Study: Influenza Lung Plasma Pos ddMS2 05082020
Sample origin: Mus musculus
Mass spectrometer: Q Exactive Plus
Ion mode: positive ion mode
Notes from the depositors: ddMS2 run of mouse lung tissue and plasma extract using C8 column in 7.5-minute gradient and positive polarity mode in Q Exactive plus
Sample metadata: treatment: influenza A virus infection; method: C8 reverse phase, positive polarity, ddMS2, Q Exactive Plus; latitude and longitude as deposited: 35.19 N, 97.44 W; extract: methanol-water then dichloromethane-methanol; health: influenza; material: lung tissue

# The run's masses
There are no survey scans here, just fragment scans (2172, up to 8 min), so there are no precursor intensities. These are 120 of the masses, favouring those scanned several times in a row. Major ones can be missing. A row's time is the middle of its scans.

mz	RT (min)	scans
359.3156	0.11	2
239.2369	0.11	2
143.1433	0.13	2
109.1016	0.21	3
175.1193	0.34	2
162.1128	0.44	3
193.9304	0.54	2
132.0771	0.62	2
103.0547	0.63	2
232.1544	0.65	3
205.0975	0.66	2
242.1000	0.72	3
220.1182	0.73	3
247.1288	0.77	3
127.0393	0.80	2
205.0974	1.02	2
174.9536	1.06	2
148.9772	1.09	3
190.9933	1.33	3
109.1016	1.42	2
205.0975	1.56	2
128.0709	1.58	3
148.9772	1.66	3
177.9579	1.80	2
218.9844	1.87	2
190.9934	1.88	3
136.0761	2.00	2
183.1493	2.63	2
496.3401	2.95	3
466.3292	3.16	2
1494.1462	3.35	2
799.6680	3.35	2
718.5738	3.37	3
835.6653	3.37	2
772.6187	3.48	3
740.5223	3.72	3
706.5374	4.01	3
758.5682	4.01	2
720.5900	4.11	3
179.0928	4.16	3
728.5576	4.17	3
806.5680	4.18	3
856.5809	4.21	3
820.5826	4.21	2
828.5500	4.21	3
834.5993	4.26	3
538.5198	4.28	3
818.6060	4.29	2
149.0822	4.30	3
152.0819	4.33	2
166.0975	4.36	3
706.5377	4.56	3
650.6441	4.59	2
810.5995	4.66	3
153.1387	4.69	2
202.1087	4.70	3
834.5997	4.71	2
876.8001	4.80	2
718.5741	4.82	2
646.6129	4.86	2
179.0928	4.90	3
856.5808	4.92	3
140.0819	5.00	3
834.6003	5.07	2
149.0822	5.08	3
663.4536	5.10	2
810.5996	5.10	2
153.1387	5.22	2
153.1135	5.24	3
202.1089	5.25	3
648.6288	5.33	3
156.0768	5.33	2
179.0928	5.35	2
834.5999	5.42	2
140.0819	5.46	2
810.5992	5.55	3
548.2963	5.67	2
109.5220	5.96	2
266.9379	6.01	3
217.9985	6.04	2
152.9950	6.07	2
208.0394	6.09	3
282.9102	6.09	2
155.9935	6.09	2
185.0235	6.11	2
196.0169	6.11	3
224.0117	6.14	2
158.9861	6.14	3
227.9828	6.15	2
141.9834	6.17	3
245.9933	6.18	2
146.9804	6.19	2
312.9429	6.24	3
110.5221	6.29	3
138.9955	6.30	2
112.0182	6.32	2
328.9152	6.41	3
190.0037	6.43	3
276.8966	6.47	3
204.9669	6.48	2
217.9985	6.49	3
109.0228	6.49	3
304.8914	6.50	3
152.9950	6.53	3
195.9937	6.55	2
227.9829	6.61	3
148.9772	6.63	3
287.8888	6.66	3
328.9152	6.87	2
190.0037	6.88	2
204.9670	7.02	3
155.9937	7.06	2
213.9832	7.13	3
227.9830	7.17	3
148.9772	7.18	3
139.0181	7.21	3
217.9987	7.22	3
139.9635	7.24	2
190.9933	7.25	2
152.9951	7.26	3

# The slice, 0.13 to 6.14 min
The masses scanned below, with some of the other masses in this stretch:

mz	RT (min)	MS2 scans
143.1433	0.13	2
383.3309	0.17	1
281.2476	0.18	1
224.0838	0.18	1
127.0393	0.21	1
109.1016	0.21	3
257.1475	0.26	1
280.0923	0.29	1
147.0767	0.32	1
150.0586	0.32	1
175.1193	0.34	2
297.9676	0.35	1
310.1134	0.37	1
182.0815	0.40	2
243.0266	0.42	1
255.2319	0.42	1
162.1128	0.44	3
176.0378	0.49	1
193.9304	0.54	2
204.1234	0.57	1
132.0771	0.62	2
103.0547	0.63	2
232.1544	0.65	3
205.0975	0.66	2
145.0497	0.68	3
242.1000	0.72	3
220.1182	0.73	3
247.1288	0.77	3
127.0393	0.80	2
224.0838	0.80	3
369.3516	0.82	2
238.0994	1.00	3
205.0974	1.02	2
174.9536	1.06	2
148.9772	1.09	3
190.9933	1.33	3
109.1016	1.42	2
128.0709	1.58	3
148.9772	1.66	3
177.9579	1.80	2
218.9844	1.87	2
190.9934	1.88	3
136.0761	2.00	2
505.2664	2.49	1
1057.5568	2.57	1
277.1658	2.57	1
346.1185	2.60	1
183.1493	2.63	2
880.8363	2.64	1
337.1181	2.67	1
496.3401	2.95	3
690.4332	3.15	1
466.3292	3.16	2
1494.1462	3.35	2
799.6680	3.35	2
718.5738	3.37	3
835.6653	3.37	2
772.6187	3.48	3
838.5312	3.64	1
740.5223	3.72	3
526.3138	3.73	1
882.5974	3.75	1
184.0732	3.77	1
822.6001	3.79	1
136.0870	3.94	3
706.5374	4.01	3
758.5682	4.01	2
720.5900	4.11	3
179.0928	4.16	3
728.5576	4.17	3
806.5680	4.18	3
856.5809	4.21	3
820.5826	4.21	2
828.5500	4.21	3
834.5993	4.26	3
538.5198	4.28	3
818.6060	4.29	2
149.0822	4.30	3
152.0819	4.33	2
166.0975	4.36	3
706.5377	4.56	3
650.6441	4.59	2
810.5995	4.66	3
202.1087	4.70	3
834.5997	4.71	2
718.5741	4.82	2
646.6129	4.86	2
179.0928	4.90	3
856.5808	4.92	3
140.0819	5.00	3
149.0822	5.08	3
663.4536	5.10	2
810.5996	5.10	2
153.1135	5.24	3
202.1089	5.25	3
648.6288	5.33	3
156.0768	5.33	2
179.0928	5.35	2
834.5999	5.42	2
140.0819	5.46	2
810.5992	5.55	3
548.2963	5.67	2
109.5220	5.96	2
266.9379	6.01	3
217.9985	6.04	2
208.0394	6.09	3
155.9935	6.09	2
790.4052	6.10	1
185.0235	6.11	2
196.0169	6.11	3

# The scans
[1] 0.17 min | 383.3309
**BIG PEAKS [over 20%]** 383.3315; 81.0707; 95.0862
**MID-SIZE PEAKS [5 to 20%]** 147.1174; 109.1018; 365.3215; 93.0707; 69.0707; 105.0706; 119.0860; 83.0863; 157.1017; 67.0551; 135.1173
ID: Ion formula C27H43O+; adduct and structure open.
Assigned peaks:
67.0551 C5H7+
69.0707 C5H9+
81.0707 C6H9+
83.0863 C6H11+
93.0707 C7H9+
95.0862 C7H11+
105.0706 C8H9+
109.1018 C8H13+
119.0860 C9H11+
135.1173 C10H15+
147.1174 C11H15+
157.1017 C12H13+
365.3215 C27H41+ (H2O lost)
383.3315 C27H43O+ precursor

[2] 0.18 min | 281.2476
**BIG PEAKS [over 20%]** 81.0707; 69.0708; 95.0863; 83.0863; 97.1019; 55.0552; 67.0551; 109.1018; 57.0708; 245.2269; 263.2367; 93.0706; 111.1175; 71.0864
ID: Ion formula C18H33O2+; adduct and structure open. Likely class: Fatty Acyls.
Assigned peaks:
55.0552 C4H7+
57.0708 C4H9+
67.0551 C5H7+
69.0708 C5H9+
71.0864 C5H11+
81.0707 C6H9+
83.0863 C6H11+
93.0706 C7H9+
95.0863 C7H11+
97.1019 C7H13+
109.1018 C8H13+
111.1175 C8H15+
245.2269 C18H29+ (2 H2O lost)

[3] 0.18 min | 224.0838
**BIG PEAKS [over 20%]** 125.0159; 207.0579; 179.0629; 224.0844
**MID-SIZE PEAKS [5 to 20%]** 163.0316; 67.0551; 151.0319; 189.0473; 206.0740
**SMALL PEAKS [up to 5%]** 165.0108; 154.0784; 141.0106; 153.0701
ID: Level 2: Norketamine | C12H14ClNO | [M+H]+ | NC1(c2ccccc2Cl)CCCCC1=O.
Assigned peaks:
67.0551 C5H7+
125.0159 C7H6Cl+ chlorobenzyl
141.0106 C7H6ClO+ (C5H9N lost)
151.0319 C9H8Cl+ (C3H7NO lost)
163.0316 C10H8Cl+ (C2H7NO lost)
165.0108 C9H6ClO+ (C3H9N lost)
179.0629 C11H12Cl+ (CH3NO lost)
189.0473 C12H10Cl+ (H2O + NH3 lost)
206.0740 C12H13ClN+ (H2O lost)
207.0579 C12H12ClO+ (NH3 lost)
224.0844 C12H15ClNO+ precursor

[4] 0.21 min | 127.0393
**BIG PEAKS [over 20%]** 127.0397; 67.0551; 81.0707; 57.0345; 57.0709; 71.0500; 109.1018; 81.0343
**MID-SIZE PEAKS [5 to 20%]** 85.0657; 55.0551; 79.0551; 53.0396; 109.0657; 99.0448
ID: Ion formula C6H7O3+; adduct and structure open.
Assigned peaks:
53.0396 C4H5+ (C2H2O3 lost)
55.0551 C4H7+ (C2O3 lost)
57.0345 C3H5O+ (C3H2O2 lost)
71.0500 C4H7O+ (C2O2 lost)
81.0343 C5H5O+ (CH2O2 lost)
99.0448 C5H7O2+ (CO lost)
127.0397 C6H7O3+ precursor

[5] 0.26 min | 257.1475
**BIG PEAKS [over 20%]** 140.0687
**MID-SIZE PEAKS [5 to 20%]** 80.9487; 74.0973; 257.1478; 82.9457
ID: Ion formula C10H22N2NaO4+; adduct and structure open. Likely class: Carboxylic acids and derivatives.
Assigned peaks:
74.0973 C4H12N+
140.0687 C5H11NNaO2+
257.1478 C10H22N2NaO4+ precursor

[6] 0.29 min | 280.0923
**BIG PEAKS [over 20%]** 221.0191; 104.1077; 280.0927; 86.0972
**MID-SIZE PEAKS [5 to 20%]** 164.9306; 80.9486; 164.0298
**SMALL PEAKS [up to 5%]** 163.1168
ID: Level 2: Glycero-3-phosphocholine | C8H20NO6P | [M+Na]+ | C(O)(CO)COP(=O)([O-])OCC[N+](C)(C)C.
Assigned peaks:
86.0972 C5H12N+
104.1077 C5H14NO+ choline
221.0191 C5H11NaO6P+ (*CCOP(=O)([O-])OCC(O)CO)
280.0927 C8H20NNaO6P+ precursor

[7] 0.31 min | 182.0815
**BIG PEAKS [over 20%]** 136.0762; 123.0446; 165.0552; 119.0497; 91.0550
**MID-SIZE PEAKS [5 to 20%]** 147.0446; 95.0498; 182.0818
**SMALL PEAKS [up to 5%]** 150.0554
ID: Ion formula C9H12NO3+; adduct and structure open. Likely class: Carboxylic acids and derivatives.
Assigned peaks:
91.0550 C7H7+ (C2H5NO3 lost)
95.0498 C6H7O+ (C3H5NO2 lost)
119.0497 C8H7O+ (CH5NO2 lost)
123.0446 C7H7O2+ (C2H5NO lost)
136.0762 C8H10NO+ (CH2O2 lost)
147.0446 C9H7O2+ (H2O + NH3 lost)
165.0552 C9H9O3+ (NH3 lost)
182.0818 C9H12NO3+ precursor

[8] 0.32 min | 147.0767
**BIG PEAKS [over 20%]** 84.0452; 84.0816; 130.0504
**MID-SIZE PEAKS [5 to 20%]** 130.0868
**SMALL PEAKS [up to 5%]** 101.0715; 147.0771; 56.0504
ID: Glutamine, C5H10N2O3, [M+H]+, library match (level 2). SMILES N=C(O)CCC(N)C(=O)O.
Assigned peaks:
56.0504 C3H6N+ (C2H5NO3 lost)
84.0452 C4H6NO+ (CH5NO2 lost)
101.0715 C4H9N2O+ (CH2O2 lost)
130.0504 C5H8NO3+ (NH3 lost)
147.0771 C5H11N2O3+ precursor

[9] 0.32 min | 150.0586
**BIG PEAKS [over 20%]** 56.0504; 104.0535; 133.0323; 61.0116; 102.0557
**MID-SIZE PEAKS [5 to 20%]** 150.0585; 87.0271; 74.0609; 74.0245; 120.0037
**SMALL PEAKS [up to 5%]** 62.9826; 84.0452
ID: Neutral formula C5H11NO2S ([M+H]+); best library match Methionine, SMILES C(=O)(O)C(N)CCSC.
Assigned peaks:
56.0504 C3H6N+ (C2H6O2S lost)
61.0116 C2H5S+ (C3H7NO2 lost)
74.0245 C2H4NO2+ (C3H8S lost)
74.0609 C3H8NO+ (C2H4OS lost)
84.0452 C4H6NO+
87.0271 C4H7S+ (CH5NO2 lost)
102.0557 C4H8NO2+ (CH4S lost)
104.0535 C4H10NS+ (CH2O2 lost)
133.0323 C5H9O2S+ (NH3 lost)
150.0585 C5H12NO2S+ precursor

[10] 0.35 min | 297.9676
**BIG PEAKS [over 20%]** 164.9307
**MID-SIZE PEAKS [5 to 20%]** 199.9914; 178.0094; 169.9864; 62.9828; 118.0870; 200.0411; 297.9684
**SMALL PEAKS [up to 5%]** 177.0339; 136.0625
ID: Precursor loses H3PO4 to 199.9914. No confident formula. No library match.

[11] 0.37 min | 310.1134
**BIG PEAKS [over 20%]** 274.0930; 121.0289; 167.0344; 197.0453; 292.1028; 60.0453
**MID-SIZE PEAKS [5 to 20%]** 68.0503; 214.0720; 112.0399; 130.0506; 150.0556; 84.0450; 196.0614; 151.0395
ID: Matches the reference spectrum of N-acetylneuraminate. Formula C11H19NO9, ion [M+H]+, structure CC(=O)NC1C(O)CC(O)(C(=O)O)OC1C(O)C(O)CO. The spectrum does not separate it from Aceneuramic acid (CC(=O)NC(C(O)CC(=O)C(=O)O)C(O)C(O)C(O)CO).
Assigned peaks:
60.0453 C2H6NO+
68.0503 C4H6N+
84.0450 C4H6NO+
112.0399 C5H6NO2+
121.0289 C7H5O2+
130.0506 C5H8NO3+
150.0556 C8H8NO2+
151.0395 C8H7O3+
167.0344 C8H7O4+
196.0614 C9H10NO4+
197.0453 C9H9O5+
214.0720 C9H12NO5+
274.0930 C11H16NO7+ (2 H2O lost)

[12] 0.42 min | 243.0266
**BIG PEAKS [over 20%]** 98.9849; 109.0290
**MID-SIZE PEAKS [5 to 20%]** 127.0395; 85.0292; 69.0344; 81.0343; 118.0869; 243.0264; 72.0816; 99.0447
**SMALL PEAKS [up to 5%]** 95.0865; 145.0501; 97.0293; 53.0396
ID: Ion formula C6H12O8P+; adduct and structure open.
Assigned peaks:
69.0344 C4H5O+
81.0343 C5H5O+
85.0292 C4H5O2+
98.9849 H4O4P+
99.0447 C5H7O2+
109.0290 C6H5O2+
127.0395 C6H7O3+
243.0264 C6H12O8P+ precursor

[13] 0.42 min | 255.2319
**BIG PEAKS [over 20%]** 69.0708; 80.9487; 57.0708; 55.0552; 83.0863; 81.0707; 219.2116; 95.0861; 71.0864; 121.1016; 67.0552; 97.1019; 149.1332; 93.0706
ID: Ion formula C16H31O2+; adduct and structure open.
Assigned peaks:
55.0552 C4H7+
57.0708 C4H9+
67.0552 C5H7+
69.0708 C5H9+
71.0864 C5H11+
81.0707 C6H9+
83.0863 C6H11+
93.0706 C7H9+
95.0861 C7H11+
97.1019 C7H13+
121.1016 C9H13+
219.2116 C16H27+ (2 H2O lost)

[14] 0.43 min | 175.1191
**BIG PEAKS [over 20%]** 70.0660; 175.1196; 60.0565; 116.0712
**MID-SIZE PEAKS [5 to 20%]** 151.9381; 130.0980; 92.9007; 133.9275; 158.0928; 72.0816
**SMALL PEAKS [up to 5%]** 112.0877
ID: Neutral formula C6H14N4O2 ([M+H]+); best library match Arginine, SMILES N=C(N)NCCCC(N)C(=O)O.
Assigned peaks:
70.0660 C4H8N+
72.0816 C4H10N+
112.0877 C5H10N3+ (CH5NO2 lost)
116.0712 C5H10NO2+ (*CCCC(N)C(=O)O)
130.0980 C5H12N3O+ (CH3NO lost)
158.0928 C6H12N3O2+ (NH3 lost)
175.1196 C6H15N4O2+ precursor

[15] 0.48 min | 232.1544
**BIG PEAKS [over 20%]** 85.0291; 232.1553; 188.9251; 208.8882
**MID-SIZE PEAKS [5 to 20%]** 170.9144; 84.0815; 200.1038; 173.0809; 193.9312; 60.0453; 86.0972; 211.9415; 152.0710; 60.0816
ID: Lipid: CAR 4:0 (C11H21NO4, [M+H]+).
Assigned peaks:
60.0453 C2H6NO+
60.0816 C3H10N+
84.0815 C5H10N+
85.0291 C4H5O2+
86.0972 C5H12N+
152.0710 C8H10NO2+
232.1553 C11H22NO4+ precursor

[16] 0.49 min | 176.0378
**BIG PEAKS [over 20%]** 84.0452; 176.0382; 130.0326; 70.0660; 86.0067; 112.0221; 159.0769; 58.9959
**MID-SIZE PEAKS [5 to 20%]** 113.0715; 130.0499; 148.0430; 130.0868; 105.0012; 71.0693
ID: Ion formula C6H10NO3S+; adduct and structure open.
Assigned peaks:
58.9959 C2H3S+
70.0660 C4H8N+
84.0452 C4H6NO+ (C2H4O2S lost)
86.0067 C3H4NS+ (C3H6O3 lost)
105.0012 C3H5O2S+ (C3H5NO lost)
112.0221 C5H6NS+ (CH2O2 + H2O lost)
130.0326 C5H8NOS+ (CH2O2 lost)
130.0499 C5H8NO3+ (CH2S lost)
148.0430 C5H10NO2S+ (CO lost)
176.0382 C6H10NO3S+ precursor

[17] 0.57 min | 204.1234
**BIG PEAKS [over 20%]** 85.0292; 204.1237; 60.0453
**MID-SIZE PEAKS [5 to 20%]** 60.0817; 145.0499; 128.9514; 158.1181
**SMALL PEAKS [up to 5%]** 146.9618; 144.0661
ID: Level 3: C9H17NO4 | [M+H]+ | Acetylcarnitine or isomer | CC(=O)OC(CC(=O)[O-])C[N+](C)(C)C Lipid shorthand: CAR 2:0.
Assigned peaks:
60.0817 C3H10N+
85.0292 C4H5O2+
145.0499 C6H9O4+ (C3H9N lost)
204.1237 C9H18NO4+ precursor

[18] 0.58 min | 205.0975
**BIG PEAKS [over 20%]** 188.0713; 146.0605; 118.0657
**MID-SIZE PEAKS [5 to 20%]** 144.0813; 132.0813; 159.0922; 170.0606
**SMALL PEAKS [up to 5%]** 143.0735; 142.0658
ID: Putatively Tryptophan (C11H12N2O2, [M+H]+): c1ccc2c(CC(N)C(=O)O)c[nH]c2c1.
Assigned peaks:
118.0657 C8H8N+ (*c1c[nH]c2ccccc12)
132.0813 C9H10N+ (*Cc1c[nH]c2ccccc12)
142.0658 C10H8N+ (CH5NO2 lost)
144.0813 C10H10N+ (CH3NO2 lost)
146.0605 C9H8NO+ (C2H5NO lost)
159.0922 C10H11N2+ tryptophan immonium
170.0606 C11H8NO+ (H2O + NH3 lost)
188.0713 C11H10NO2+ (NH3 lost)

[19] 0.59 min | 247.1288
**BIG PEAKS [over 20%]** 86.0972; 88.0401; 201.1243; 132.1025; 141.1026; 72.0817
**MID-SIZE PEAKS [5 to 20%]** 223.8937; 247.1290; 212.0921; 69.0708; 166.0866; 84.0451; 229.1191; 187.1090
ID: Tentative: aspartylleucine (C10H18N2O5, [M+H]+), CC(C)CC(NC(=O)C(N)CC(=O)O)C(=O)O, or a close isomer.
Assigned peaks:
69.0708 C5H9+
72.0817 C4H10N+
84.0451 C4H6NO+
86.0972 C5H12N+
88.0401 C3H6NO2+
132.1025 C6H14NO2+
141.1026 C7H13N2O+
166.0866 C9H12NO2+
187.1090 C8H15N2O3+ (C2H4O2 lost)
201.1243 C9H17N2O3+ (CH2O2 lost)
212.0921 C10H14NO4+ (H2O + NH3 lost)
229.1191 C10H17N2O4+ (H2O lost)
247.1290 C10H19N2O5+ precursor

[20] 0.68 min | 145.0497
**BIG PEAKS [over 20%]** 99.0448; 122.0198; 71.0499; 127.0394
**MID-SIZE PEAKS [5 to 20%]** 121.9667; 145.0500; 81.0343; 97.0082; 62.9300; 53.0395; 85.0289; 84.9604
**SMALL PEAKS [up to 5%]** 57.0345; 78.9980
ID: Ion formula C6H9O4+; adduct and structure open.
Assigned peaks:
53.0395 C4H5+ (C2H4O4 lost)
57.0345 C3H5O+ (C3H4O3 lost)
71.0499 C4H7O+ (C2H2O3 lost)
81.0343 C5H5O+ (CH2O2 + H2O lost)
85.0289 C4H5O2+ (C2H4O2 lost)
99.0448 C5H7O2+ (CH2O2 lost)
127.0394 C6H7O3+ (H2O lost)
145.0500 C6H9O4+ precursor

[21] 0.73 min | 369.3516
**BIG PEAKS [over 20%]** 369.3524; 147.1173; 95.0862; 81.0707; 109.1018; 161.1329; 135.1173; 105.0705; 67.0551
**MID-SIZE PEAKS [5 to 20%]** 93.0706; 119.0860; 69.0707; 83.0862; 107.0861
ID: Ion formula C27H45+; adduct and structure open.
Assigned peaks:
67.0551 C5H7+
69.0707 C5H9+
81.0707 C6H9+
83.0862 C6H11+
93.0706 C7H9+
95.0862 C7H11+
105.0705 C8H9+
107.0861 C8H11+
109.1018 C8H13+
119.0860 C9H11+
135.1173 C10H15+
147.1173 C11H15+
161.1329 C12H17+
369.3524 C27H45+ precursor

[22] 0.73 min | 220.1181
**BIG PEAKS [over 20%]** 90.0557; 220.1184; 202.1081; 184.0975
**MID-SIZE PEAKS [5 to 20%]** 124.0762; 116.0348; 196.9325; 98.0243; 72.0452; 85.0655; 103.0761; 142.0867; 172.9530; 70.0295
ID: Putatively pantothenic acid (C9H17NO5, [M+H]+): CC(C)(CO)C(O)C(=O)NCCC(=O)O.
Assigned peaks:
70.0295 C3H4NO+
72.0452 C3H6NO+
85.0655 C5H9O+
90.0557 C3H8NO2+
98.0243 C4H4NO2+
103.0761 C5H11O2+ (*C(O)C(C)(C)CO)
116.0348 C4H6NO3+ (*C(=O)NCCC(=O)O)
124.0762 C7H10NO+
142.0867 C7H12NO2+ (C2H6O3 lost)
184.0975 C9H14NO3+ (2 H2O lost)
202.1081 C9H16NO4+ (H2O lost)
220.1184 C9H18NO5+ precursor

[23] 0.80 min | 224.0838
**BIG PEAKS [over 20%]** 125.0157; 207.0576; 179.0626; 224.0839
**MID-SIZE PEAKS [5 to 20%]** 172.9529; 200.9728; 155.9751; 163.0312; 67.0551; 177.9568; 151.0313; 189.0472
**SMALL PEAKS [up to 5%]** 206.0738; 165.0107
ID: Ion formula C12H15ClNO+; adduct and structure open.
Assigned peaks:
67.0551 C5H7+
125.0157 C7H6Cl+ (C5H9NO lost)
151.0313 C9H8Cl+ (C3H7NO lost)
163.0312 C10H8Cl+ (C2H7NO lost)
165.0107 C9H6ClO+ (C3H9N lost)
179.0626 C11H12Cl+ (CH3NO lost)
189.0472 C12H10Cl+ (H2O + NH3 lost)
206.0738 C12H13ClN+ (H2O lost)
207.0576 C12H12ClO+ (NH3 lost)
224.0839 C12H15ClNO+ precursor

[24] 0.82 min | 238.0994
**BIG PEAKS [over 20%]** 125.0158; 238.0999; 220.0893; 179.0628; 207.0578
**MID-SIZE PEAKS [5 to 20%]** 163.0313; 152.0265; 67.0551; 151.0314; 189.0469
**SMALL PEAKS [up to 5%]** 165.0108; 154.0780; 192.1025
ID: [M+H]+ of Ketamine (C13H16ClNO); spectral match. CNC1(c2ccccc2Cl)CCCCC1=O.
Assigned peaks:
67.0551 C5H7+
125.0158 C7H6Cl+ chlorobenzyl
151.0314 C9H8Cl+ (C4H9NO lost)
152.0265 C8H7ClN+ (C5H10O lost)
163.0313 C10H8Cl+ (C3H9NO lost)
165.0108 C9H6ClO+ (C4H11N lost)
179.0628 C11H12Cl+ (C2H5NO lost)
189.0469 C12H10Cl+
207.0578 C12H12ClO+ (CH5N lost)
220.0893 C13H15ClN+ (H2O lost)
238.0999 C13H17ClNO+ precursor

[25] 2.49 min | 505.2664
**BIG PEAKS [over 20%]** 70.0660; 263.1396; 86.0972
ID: Small ions: 86.0972 C5H12N+, 70.0660 C4H8N+. Possible markers: 86.0972 (leucine or isoleucine immonium), 70.0660 (proline immonium). Ranked ion formulas (unconfirmed): C23H42N2O8P+ 0.12. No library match.

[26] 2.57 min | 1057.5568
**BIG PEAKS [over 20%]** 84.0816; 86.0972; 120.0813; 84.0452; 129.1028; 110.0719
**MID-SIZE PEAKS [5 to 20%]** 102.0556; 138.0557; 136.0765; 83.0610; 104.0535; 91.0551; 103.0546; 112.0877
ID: Small ions: 138.0557 C7H8NO2+, 136.0765 C8H10NO+, 129.1028 C6H13N2O+, 120.0813 C8H10N+, 112.0877 C5H10N3+, 110.0719 C5H8N3+, 103.0546 C8H7+, 102.0556 C4H8NO2+, 91.0551 C7H7+, 86.0972 C5H12N+, 84.0816 C5H10N+, 84.0452 C4H6NO+, 83.0610 C4H7N2+. Possible markers: 120.0813 (phenylalanine immonium), 110.0719 (histidine immonium), 84.0816 (lysine or pipecolate immonium). No confident formula. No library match.

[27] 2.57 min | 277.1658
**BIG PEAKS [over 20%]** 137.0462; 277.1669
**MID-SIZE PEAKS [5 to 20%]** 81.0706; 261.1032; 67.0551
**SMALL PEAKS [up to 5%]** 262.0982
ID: Tentative composition C13H25O6+. This scan alone may not settle the call.
Structure candidates for C13H24O6 [M+H]+, most likely first:
9-O-(2,3-dihydroxypropyl) 1-O-methyl nonanedioate, COC(=O)CCCCCCCC(=O)OCC(O)CO (in silico) 0.09
something else 0.91
Assigned peaks:
67.0551 C5H7+
81.0706 C6H9+
137.0462 C4H9O5+
277.1669 C13H25O6+ precursor

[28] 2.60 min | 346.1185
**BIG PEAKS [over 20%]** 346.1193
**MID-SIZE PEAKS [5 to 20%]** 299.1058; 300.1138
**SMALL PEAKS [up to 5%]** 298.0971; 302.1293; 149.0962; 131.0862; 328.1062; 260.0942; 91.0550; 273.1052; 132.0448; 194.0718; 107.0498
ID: Ion C20H16N3O3+, likely [M+H]+ of C20H15N3O3; structure open.

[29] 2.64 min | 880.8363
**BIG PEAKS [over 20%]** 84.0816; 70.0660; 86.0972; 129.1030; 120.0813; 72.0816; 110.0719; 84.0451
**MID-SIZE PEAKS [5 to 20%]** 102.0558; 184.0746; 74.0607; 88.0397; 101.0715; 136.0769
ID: Small ions: 136.0769 C8H10NO+, 129.1030 C6H13N2O+, 120.0813 C8H10N+, 110.0719 C5H8N3+, 102.0558 C4H8NO2+, 101.0715 C4H9N2O+, 88.0397 C3H6NO2+, 86.0972 C5H12N+, 84.0816 C5H10N+, 84.0451 C4H6NO+, 74.0607 C3H8NO+, 72.0816 C4H10N+, 70.0660 C4H8N+. Possible markers: 120.0813 (phenylalanine immonium), 110.0719 (histidine immonium), 84.0816 (lysine or pipecolate immonium). No confident formula. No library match.

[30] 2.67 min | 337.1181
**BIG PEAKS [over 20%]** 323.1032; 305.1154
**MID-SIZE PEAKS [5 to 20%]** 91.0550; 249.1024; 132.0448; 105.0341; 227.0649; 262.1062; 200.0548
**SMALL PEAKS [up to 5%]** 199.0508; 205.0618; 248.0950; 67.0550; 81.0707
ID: Tentative composition C19H17N2O4+.

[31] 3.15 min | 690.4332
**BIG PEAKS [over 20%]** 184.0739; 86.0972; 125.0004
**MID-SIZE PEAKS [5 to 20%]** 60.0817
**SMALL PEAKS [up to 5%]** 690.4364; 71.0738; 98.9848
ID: Tentative composition C33H66NNaO10P+. Another ion of the same compound would help confirm this.
Assigned peaks:
60.0817 C3H10N+
86.0972 C5H12N+
690.4364 C33H66NNaO10P+ precursor

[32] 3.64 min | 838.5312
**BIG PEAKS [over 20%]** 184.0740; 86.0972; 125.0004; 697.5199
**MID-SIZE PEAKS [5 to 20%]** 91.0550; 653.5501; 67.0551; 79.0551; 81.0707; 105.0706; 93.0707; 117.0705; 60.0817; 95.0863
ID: Small ions: 117.0705 C9H9+, 105.0706 C8H9+, 95.0863 C7H11+, 93.0707 C7H9+, 91.0550 C7H7+, 86.0972 C5H12N+, 81.0707 C6H9+, 79.0551 C6H7+, 67.0551 C5H7+, 60.0817 C3H10N+. Possible markers: 91.0550 (benzyl or tropylium). No confident formula. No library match.

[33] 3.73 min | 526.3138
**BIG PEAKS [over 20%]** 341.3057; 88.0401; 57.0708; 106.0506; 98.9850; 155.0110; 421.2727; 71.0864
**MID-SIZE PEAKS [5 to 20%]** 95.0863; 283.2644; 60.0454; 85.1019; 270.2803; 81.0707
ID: [M+H]+ of LPS 18:0, C24H48NO9P.
Assigned peaks:
57.0708 C4H9+
60.0454 C2H6NO+
71.0864 C5H11+
81.0707 C6H9+
85.1019 C6H13+
88.0401 C3H6NO2+
95.0863 C7H11+
98.9850 H4O4P+
106.0506 C3H8NO3+
155.0110 C3H8O5P+
270.2803 C17H36NO+
283.2644 C18H35O2+
341.3057 C21H41O3+
421.2727 C21H42O6P+

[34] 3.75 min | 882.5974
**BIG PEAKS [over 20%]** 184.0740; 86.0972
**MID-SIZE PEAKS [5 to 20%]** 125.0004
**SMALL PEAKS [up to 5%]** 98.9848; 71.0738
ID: phosphatidylcholine; PC 44:10; C52H84NO8P; [M+H]+.
Assigned peaks:
86.0972 C5H12N+
125.0004 C2H6O4P+
184.0740 C5H15NO4P+

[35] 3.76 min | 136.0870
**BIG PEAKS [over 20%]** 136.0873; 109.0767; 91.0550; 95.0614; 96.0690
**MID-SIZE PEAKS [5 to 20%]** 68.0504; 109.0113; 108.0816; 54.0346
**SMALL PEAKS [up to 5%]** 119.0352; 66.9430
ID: Ion formula C7H10N3+; adduct and structure open.
Assigned peaks:
54.0346 C3H4N+ (C4H6N2 lost)
68.0504 C4H6N+ (C3H4N2 lost)
95.0614 C5H7N2+ (C2H3N lost)
109.0767 C6H9N2+ (HCN lost)
136.0873 C7H10N3+ precursor

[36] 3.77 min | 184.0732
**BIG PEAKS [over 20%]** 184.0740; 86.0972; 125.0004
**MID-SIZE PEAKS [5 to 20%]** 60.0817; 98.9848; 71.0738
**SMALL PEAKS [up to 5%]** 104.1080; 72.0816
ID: Ion formula C5H15NO4P+; adduct and structure open. May be an in-source fragment.
Assigned peaks:
60.0817 C3H10N+
86.0972 C5H12N+ (H3PO4 lost)
98.9848 H4O4P+ (C5H11N lost)
104.1080 C5H14NO+ (HPO3 lost)
125.0004 C2H6O4P+ (C3H9N lost)
184.0740 C5H15NO4P+ precursor

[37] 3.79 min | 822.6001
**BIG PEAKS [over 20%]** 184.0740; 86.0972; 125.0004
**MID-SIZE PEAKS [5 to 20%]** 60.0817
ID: Ion formula C47H85NO8P+; adduct and structure open.
Assigned peaks:
60.0817 C3H10N+
86.0972 C5H12N+
125.0004 C2H6O4P+
184.0740 C5H15NO4P+

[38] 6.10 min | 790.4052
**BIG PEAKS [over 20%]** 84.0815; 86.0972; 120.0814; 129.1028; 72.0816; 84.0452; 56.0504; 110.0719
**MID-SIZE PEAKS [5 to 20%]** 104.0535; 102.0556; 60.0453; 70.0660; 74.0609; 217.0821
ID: Small ions: 129.1028 C6H13N2O+, 120.0814 C8H10N+, 110.0719 C5H8N3+, 102.0556 C4H8NO2+, 86.0972 C5H12N+, 84.0815 C5H10N+, 84.0452 C4H6NO+, 74.0609 C3H8NO+, 72.0816 C4H10N+, 70.0660 C4H8N+, 60.0453 C2H6NO+, 56.0504 C3H6N+. Possible markers: 120.0814 (phenylalanine immonium), 110.0719 (histidine immonium), 86.0972 (leucine or isoleucine immonium). No confident formula. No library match.

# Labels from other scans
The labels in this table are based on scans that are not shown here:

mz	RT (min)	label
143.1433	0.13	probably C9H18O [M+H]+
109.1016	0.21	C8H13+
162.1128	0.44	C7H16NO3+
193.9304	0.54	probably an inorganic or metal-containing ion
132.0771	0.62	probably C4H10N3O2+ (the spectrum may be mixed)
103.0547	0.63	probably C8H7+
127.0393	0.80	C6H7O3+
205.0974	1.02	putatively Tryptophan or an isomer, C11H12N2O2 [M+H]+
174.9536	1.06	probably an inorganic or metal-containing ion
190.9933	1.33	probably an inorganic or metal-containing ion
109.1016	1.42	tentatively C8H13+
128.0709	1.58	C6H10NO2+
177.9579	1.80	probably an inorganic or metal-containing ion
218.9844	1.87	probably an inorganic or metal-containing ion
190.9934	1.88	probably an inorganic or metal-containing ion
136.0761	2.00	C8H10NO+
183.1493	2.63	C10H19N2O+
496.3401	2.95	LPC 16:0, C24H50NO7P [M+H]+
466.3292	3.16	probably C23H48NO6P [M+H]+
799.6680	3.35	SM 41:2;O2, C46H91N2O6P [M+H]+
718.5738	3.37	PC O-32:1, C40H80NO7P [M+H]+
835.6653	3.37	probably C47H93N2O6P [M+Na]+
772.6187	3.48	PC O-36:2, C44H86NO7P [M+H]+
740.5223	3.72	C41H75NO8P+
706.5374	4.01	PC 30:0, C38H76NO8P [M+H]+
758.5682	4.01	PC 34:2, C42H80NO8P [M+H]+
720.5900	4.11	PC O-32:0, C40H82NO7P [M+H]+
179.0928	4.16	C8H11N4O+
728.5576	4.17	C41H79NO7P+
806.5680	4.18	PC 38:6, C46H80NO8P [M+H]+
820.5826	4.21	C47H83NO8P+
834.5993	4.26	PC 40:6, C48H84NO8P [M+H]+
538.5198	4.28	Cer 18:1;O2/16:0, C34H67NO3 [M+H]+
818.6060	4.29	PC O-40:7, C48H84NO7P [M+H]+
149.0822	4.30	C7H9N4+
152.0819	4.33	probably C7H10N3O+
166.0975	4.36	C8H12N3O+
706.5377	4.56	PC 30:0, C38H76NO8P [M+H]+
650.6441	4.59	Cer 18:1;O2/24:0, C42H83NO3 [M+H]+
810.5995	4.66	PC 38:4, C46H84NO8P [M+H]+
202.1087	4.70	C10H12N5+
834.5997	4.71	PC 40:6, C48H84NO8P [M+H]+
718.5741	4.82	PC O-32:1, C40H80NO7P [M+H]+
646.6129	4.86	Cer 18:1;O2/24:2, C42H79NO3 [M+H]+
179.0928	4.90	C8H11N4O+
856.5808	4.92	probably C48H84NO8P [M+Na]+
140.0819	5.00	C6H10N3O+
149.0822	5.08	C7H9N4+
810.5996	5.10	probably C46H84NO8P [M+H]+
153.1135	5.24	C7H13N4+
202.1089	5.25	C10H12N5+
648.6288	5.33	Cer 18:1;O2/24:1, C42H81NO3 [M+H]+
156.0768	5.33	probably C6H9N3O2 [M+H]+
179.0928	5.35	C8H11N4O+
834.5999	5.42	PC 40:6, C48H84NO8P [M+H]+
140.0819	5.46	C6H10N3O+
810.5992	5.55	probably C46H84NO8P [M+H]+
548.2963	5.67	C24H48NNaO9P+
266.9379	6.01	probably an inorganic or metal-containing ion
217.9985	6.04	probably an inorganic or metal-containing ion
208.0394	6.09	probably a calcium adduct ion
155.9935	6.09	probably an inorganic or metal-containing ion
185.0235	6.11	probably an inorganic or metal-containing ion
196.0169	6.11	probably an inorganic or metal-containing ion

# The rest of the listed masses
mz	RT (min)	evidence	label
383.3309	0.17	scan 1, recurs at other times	C27H43O+ (perhaps background, or a peak's tail)
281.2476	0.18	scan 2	C18H33O2+
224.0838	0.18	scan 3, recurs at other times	putatively Norketamine, C12H14ClNO [M+H]+ (perhaps background, or a peak's tail)
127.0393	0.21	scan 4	C6H7O3+
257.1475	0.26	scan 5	C10H22N2NaO4+
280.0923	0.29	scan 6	putatively Glycero-3-phosphocholine, C8H20NO6P [M+Na]+
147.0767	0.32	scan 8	putatively Glutamine, C5H10N2O3 [M+H]+
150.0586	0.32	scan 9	putatively Methionine, C5H11NO2S [M+H]+
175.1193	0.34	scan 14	putatively Arginine, C6H14N4O2 [M+H]+
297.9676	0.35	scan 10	no label
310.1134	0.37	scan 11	putatively N-acetylneuraminate or an isomer, C11H19NO9 [M+H]+
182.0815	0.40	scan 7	C9H12NO3+
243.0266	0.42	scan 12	C6H12O8P+
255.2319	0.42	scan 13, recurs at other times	C16H31O2+ (perhaps background, or a peak's tail)
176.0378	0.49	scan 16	C6H10NO3S+
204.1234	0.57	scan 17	tentatively Acetylcarnitine or an isomer, C9H17NO4 [M+H]+
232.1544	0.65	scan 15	CAR 4:0, C11H21NO4 [M+H]+
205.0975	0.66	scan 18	putatively Tryptophan, C11H12N2O2 [M+H]+
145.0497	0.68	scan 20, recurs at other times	C6H9O4+ (perhaps background, or a peak's tail)
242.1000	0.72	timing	probably [M+Na]+ of the molecule that gives 220.1182 (putatively pantothenic acid)
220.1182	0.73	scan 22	putatively pantothenic acid, C9H17NO5 [M+H]+
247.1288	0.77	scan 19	tentatively aspartylleucine or an isomer, C10H18N2O5 [M+H]+
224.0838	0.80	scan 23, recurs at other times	C12H15ClNO+ (perhaps background, or a peak's tail)
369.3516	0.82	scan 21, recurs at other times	C27H45+ (perhaps background, or a peak's tail)
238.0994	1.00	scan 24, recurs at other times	putatively Ketamine, C13H16ClNO [M+H]+ (perhaps background, or a peak's tail)
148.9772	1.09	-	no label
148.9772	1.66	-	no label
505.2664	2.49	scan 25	no label
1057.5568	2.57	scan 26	no label
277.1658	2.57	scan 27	tentatively C13H25O6+
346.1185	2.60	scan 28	probably C20H15N3O3 [M+H]+
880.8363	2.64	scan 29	no label
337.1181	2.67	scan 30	tentatively C19H17N2O4+
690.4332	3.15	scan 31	tentatively C33H66NNaO10P+
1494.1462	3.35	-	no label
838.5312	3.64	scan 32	no label
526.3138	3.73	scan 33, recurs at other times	LPS 18:0, C24H48NO9P [M+H]+ (perhaps background, or a peak's tail)
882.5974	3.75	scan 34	PC 44:10, C52H84NO8P [M+H]+
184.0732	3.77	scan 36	C5H15NO4P+
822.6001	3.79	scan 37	C47H85NO8P+
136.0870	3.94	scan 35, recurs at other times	C7H10N3+ (perhaps background, or a peak's tail)
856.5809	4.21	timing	probably [M+Na]+ of the molecule that gives 834.5993 (PC 40:6)
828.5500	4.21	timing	probably [M+Na]+ of the molecule that gives 806.5680 (PC 38:6)
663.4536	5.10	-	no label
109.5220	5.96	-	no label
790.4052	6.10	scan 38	no label

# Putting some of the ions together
- At 0.73 min, 2 masses probably come from one molecule, putatively pantothenic acid (C9H17NO5): 220.1182 [M+H]+ and 242.1000 [M+Na]+.
- At 4.18 min, 2 masses probably come from one molecule, PC 38:6 (C46H80NO8P): 806.5680 [M+H]+ and 828.5500 [M+Na]+.
- At 4.26 min, 2 masses probably come from one molecule, PC 40:6 (C48H84NO8P): 834.5993 [M+H]+ and 856.5809 [M+Na]+.